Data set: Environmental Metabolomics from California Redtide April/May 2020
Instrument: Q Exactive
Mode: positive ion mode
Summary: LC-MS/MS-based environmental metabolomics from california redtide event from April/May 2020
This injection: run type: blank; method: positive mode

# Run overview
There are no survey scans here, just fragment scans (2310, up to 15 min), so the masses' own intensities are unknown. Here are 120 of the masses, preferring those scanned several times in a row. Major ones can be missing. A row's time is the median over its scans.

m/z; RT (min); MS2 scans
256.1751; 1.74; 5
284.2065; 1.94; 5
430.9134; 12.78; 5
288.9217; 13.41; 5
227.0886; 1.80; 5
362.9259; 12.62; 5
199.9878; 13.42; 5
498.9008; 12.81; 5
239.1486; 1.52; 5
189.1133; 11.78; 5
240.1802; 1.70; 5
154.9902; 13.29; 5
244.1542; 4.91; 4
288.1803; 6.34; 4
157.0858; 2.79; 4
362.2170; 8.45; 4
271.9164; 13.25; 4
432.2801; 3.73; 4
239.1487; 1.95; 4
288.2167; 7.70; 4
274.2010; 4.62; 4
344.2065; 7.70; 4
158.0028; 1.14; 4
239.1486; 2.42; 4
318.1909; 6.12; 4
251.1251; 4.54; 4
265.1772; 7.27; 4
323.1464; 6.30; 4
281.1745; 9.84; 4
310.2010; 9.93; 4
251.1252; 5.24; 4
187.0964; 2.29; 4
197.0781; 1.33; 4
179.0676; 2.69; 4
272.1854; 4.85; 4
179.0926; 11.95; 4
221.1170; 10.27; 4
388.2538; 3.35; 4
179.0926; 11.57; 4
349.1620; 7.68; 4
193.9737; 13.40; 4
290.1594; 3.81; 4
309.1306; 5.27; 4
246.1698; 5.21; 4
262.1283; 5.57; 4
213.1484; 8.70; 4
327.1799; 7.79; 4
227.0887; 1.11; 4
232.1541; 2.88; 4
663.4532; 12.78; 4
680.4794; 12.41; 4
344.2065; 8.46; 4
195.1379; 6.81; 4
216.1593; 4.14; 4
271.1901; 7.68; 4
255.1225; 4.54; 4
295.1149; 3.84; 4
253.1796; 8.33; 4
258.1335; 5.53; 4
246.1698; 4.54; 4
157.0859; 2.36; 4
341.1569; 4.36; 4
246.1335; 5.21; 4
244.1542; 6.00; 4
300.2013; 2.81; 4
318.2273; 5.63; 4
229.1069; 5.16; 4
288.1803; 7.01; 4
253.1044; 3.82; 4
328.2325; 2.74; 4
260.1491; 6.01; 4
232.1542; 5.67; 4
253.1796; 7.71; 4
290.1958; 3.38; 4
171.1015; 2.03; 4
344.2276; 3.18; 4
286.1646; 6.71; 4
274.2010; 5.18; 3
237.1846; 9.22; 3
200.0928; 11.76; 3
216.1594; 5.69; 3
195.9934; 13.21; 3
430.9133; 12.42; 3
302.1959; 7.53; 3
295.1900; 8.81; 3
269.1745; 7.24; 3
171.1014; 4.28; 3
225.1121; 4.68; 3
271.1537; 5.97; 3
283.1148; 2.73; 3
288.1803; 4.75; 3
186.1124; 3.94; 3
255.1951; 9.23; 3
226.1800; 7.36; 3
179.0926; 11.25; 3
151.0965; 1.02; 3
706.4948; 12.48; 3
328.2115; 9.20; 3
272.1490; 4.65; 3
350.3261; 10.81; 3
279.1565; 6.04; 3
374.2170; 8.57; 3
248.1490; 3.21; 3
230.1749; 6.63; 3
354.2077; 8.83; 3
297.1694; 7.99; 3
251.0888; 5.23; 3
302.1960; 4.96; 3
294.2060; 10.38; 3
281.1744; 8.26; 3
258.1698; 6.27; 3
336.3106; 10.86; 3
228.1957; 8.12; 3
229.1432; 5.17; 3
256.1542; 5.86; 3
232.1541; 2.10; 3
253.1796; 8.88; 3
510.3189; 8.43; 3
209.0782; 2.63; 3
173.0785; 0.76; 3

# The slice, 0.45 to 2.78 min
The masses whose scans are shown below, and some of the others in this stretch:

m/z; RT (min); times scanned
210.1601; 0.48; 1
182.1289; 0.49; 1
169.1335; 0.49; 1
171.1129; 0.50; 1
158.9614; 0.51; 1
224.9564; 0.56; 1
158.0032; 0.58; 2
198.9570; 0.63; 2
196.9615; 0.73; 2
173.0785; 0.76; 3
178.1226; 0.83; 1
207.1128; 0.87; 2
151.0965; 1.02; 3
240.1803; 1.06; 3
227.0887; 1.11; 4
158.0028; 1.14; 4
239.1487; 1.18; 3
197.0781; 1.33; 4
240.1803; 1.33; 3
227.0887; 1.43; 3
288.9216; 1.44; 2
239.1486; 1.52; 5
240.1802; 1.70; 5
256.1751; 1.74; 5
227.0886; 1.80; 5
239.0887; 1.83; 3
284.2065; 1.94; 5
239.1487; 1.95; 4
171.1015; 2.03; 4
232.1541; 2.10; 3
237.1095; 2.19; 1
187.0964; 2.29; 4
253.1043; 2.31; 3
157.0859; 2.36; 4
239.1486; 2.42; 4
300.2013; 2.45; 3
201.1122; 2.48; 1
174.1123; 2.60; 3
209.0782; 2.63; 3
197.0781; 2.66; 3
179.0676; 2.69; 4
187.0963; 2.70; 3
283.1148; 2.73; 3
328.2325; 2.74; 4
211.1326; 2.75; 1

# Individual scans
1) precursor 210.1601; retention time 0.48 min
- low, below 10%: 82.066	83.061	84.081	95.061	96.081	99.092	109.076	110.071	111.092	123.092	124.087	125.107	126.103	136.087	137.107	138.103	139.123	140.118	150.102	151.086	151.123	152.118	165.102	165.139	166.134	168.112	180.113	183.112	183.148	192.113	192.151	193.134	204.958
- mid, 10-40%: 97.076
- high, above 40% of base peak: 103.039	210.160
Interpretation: Ion formula C11H20N3O+; adduct and structure open. This ion alone may not settle the call.

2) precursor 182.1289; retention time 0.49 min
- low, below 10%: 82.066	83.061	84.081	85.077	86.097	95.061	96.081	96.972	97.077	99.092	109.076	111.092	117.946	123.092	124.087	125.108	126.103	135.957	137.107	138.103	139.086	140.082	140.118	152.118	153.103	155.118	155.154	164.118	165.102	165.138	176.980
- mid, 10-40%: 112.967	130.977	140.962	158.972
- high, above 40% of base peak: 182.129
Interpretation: Ion formula C9H16N3O+; adduct and structure open. This scan alone may not settle the call.

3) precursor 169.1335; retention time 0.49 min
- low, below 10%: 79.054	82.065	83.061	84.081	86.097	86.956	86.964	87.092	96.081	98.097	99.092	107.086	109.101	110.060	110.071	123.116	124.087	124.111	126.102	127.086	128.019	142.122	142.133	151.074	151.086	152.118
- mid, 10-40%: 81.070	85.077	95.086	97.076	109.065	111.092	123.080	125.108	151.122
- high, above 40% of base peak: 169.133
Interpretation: Ion formula C9H17N2O+; adduct and structure open.
Fragment ions:
79.054 C6H7+ (loss of C3H10N2O)
81.070 C6H9+ (loss of C3H8N2O)
82.065 C5H8N+ (loss of C4H9NO)
83.061 C4H7N2+ (loss of C5H10O)
84.081 C5H10N+ (loss of C4H7NO)
85.077 C4H9N2+ (loss of C5H8O)
86.097 C5H12N+ (loss of C4H5NO)
87.092 C4H11N2+ (loss of C5H6O)
95.086 C7H11+ (loss of C2H6N2O)
96.081 C6H10N+ (loss of C3H7NO)
97.076 C5H9N2+ (loss of C4H8O)
98.097 C6H12N+ (loss of C3H5NO)
99.092 C5H11N2+ (loss of C4H6O)
107.086 C8H11+ (loss of CH6N2O)
109.065 C7H9O+ (loss of C2H8N2)
109.101 C8H13+ (loss of CH4N2O)
110.060 C6H8NO+ (loss of C3H9N)
111.092 C6H11N2+ (loss of C3H6O)
124.111 C8H14N+ (loss of CH3NO)
125.108 C7H13N2+ (loss of C2H4O)
127.086 C6H11N2O+ (loss of C3H6)
142.122 C8H16NO+ (loss of HCN)
169.133 C9H17N2O+ (precursor)

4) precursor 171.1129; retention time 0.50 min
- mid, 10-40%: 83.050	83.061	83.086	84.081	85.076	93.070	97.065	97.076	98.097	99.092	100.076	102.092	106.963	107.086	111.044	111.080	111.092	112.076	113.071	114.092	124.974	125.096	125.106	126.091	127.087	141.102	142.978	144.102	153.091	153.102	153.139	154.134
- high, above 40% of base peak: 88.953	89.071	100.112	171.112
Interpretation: C8H15N2O2+; most likely C8H14N2O2 as [M+H]+. No structure assigned.
Fragment ions:
83.050 C5H7O+ (loss of C3H8N2O)
83.061 C4H7N2+ (loss of C4H8O2)
83.086 C6H11+ (loss of C2H4N2O2)
84.081 C5H10N+ (loss of C3H5NO2)
85.076 C4H9N2+ (loss of C4H6O2)
89.071 C3H9N2O+ (loss of C5H6O)
93.070 C7H9+ (loss of CH6N2O2)
97.065 C6H9O+ (loss of C2H6N2O)
97.076 C5H9N2+ (loss of C3H6O2)
98.097 C6H12N+ (loss of C2H3NO2)
99.092 C5H11N2+ (loss of C3H4O2)
100.076 C5H10NO+ (loss of C3H5NO)
100.112 C6H14N+ (loss of C2HNO2)
102.092 C5H12NO+ (loss of C3H3NO)
111.044 C6H7O2+ (loss of C2H8N2)
111.080 C7H11O+ (loss of CH4N2O)
111.092 C6H11N2+ (loss of C2H4O2)
112.076 C6H10NO+ (loss of C2H5NO)
113.071 C5H9N2O+ (loss of C3H6O)
114.092 C6H12NO+ (loss of C2H3NO)
126.091 C7H12NO+ (loss of CH3NO)
127.087 C6H11N2O+ (loss of C2H4O)
141.102 C7H13N2O+ (loss of CH2O)
144.102 C7H14NO2+ (loss of HCN)
153.102 C8H13N2O+ (loss of H2O)
171.112 C8H15N2O2+ (precursor)

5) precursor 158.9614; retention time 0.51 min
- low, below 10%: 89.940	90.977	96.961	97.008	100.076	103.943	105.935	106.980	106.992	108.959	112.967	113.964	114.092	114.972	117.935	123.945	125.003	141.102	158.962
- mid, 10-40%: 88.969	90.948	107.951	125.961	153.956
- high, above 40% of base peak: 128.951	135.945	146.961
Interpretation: Reads as salt cluster ion.

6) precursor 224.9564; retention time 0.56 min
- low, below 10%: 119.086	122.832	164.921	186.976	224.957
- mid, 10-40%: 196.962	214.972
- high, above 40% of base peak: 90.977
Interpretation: Reads as inorganic or metal-containing ion.

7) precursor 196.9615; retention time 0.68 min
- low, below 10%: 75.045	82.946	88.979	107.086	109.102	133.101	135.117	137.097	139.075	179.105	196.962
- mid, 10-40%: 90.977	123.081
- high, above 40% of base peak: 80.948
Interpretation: Reads as inorganic or metal-containing ion. This scan alone may not settle the call.

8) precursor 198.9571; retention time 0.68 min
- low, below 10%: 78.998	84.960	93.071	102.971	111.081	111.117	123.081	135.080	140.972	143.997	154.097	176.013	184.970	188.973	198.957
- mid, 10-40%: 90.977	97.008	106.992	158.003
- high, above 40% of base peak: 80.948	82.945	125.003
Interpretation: Reads as inorganic or metal-containing ion. This scan alone may not settle the call.

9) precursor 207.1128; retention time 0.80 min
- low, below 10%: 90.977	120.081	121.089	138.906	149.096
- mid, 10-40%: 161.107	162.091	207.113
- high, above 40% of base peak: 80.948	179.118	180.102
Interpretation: Ion formula C11H15N2O2+; adduct and structure open.
Fragment ions:
161.107 C10H13N2+ (loss of CH2O2)
162.091 C10H12NO+ (loss of CH3NO)
179.118 C10H15N2O+ (loss of CO)
180.102 C10H14NO2+ (loss of HCN)
207.113 C11H15N2O2+ (precursor)

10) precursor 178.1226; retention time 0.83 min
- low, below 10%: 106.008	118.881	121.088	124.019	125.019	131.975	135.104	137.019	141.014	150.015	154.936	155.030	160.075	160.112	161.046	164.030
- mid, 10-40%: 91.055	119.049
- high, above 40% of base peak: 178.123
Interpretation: Ion formula C11H16NO+; adduct and structure open. This scan alone may not settle the call.
Chance of each structure for C11H16NO [M]+:
trimethyl(phenacyl)azanium, C[N+](C)(C)CC(=O)c1ccccc1, p=13%
(2-formylphenyl)methyl-trimethylazanium, C[N+](C)(C)Cc1ccccc1C=O, p=5%
other, p=82%
Fragment ions:
91.055 C7H7+ (loss of C4H9NO)
119.049 C8H7O+ (loss of C3H9N)
178.123 C11H16NO+ (precursor)

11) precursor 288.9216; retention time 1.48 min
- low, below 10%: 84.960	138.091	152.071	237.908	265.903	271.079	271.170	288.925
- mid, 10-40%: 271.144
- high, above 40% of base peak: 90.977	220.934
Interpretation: Reads as inorganic or metal-containing ion. This scan alone may not settle the call.

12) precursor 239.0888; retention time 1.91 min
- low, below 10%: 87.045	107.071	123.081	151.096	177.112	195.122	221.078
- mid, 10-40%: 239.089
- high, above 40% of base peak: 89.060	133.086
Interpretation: Ion formula C10H16NaO5+; adduct and structure open. This ion alone may not settle the call.
Fragment ions:
89.060 C4H9O2+
133.086 C6H13O3+
221.078 C10H14NaO4+ (loss of H2O)
239.089 C10H16NaO5+ (precursor)

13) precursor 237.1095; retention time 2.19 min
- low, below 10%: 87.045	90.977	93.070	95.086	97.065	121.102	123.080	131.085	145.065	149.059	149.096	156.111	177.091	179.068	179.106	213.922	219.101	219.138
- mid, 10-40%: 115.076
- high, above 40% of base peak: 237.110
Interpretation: C11H18NaO4+; most likely C11H18O4 as [M+Na]+. No structure assigned. This ion alone may not settle the call.
Fragment ions:
87.045 C4H7O2+
93.070 C7H9+
95.086 C7H11+
97.065 C6H9O+
115.076 C6H11O2+
131.085 C10H11+
145.065 C10H9O+
149.096 C10H13O+
179.068 C8H12NaO3+ (loss of C3H6O)
179.106 C11H15O2+
219.101 C11H16NaO3+ (loss of H2O)
237.110 C11H18NaO4+ (precursor)

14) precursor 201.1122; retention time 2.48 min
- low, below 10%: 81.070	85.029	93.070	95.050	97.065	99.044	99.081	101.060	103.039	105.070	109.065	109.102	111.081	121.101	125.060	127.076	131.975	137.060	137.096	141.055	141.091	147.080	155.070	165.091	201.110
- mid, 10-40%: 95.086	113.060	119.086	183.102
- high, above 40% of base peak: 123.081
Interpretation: Ion formula C10H17O4+; adduct and structure open.
Fragment ions:
95.050 C6H7O+
95.086 C7H11+
103.039 C4H7O3+ (loss of C6H10O)
113.060 C6H9O2+ (loss of C4H8O2)
119.086 C9H11+
165.091 C10H13O2+ (loss of 2 H2O)
183.102 C10H15O3+ (loss of H2O)

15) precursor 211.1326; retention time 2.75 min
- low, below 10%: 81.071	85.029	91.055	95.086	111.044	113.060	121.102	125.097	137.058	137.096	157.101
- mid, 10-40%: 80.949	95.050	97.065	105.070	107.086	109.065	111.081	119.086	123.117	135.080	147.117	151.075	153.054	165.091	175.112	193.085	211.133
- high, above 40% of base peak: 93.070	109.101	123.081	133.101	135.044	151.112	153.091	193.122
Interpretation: C12H19O3+; most likely C12H18O3 as [M+H]+. No structure assigned.
Fragment ions:
81.071 C6H9+
85.029 C4H5O2+
91.055 C7H7+
93.070 C7H9+
95.050 C6H7O+
95.086 C7H11+
97.065 C6H9O+
105.070 C8H9+
107.086 C8H11+
109.065 C7H9O+
109.101 C8H13+
111.044 C6H7O2+
111.081 C7H11O+
113.060 C6H9O2+ (loss of C6H10O)
119.086 C9H11+ (loss of C3H8O3)
123.117 C9H15+ (loss of C3H4O3)
125.097 C8H13O+ (loss of C4H6O2)
133.101 C10H13+ (loss of C2H6O3)
135.080 C9H11O+ (loss of C3H8O2)
147.117 C11H15+ (loss of CH2O2 + H2O)
151.075 C9H11O2+ (loss of C3H8O)
151.112 C10H15O+ (loss of C2H4O2)
153.054 C8H9O3+ (loss of C4H10)
153.091 C9H13O2+ (loss of C3H6O)
157.101 C12H13+ (loss of 3 H2O)
165.091 C10H13O2+ (loss of C2H6O)
175.112 C12H15O+ (loss of 2 H2O)
211.133 C12H19O3+ (precursor)

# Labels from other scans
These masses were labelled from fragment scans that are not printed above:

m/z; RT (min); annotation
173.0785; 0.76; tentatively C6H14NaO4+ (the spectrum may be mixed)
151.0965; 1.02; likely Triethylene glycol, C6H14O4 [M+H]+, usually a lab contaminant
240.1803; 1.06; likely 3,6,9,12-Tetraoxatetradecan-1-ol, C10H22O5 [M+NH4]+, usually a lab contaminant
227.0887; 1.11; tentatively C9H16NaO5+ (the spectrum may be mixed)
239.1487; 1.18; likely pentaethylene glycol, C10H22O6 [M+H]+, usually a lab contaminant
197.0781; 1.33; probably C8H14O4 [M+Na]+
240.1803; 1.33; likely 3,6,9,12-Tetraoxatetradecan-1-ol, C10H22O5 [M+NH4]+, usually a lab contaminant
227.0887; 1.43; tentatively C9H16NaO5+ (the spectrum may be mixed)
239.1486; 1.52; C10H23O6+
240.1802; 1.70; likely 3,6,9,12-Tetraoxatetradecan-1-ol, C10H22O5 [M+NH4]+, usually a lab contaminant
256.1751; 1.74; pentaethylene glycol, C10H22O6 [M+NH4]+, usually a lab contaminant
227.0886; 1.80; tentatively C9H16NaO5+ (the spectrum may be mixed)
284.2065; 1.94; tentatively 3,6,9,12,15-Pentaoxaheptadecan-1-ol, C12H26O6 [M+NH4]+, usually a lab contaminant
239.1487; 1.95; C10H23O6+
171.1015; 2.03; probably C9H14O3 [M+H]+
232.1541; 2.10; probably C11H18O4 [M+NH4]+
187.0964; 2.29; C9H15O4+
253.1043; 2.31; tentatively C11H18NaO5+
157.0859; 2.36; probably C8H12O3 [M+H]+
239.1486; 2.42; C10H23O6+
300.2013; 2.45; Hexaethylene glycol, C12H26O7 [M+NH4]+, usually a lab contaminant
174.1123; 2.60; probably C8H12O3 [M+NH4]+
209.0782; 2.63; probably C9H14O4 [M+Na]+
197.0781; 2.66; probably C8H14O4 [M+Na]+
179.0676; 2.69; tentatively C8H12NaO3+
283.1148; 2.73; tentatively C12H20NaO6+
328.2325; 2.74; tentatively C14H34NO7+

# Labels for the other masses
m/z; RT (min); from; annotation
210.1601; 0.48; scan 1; probably C11H20N3O+
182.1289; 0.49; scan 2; probably C9H16N3O+
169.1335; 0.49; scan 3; C9H17N2O+
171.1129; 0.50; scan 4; probably C8H14N2O2 [M+H]+
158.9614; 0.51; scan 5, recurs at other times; probably a salt cluster ion (perhaps background, or a peak's tail)
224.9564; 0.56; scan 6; probably an inorganic or metal-containing ion
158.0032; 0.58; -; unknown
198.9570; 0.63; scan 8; probably an inorganic or metal-containing ion
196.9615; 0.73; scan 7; probably an inorganic or metal-containing ion
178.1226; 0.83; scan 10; probably C11H16NO+
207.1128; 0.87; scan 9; C11H15N2O2+
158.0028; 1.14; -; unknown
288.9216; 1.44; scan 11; probably an inorganic or metal-containing ion
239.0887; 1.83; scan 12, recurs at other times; probably C10H16NaO5+ (perhaps background, or a peak's tail)
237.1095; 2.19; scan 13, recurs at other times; probably C11H18O4 [M+Na]+ (perhaps background, or a peak's tail)
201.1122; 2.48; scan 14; C10H17O4+
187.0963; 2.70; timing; probably [M+H]+ of the molecule that gives 209.0782 (C9H14O4)
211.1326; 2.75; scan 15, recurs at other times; probably C12H18O3 [M+H]+ (perhaps background, or a peak's tail)

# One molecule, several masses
- At 2.63 min, 2 masses probably come from one molecule, C9H14O4: 209.0782 [M+Na]+ and 187.0963 [M+H]+.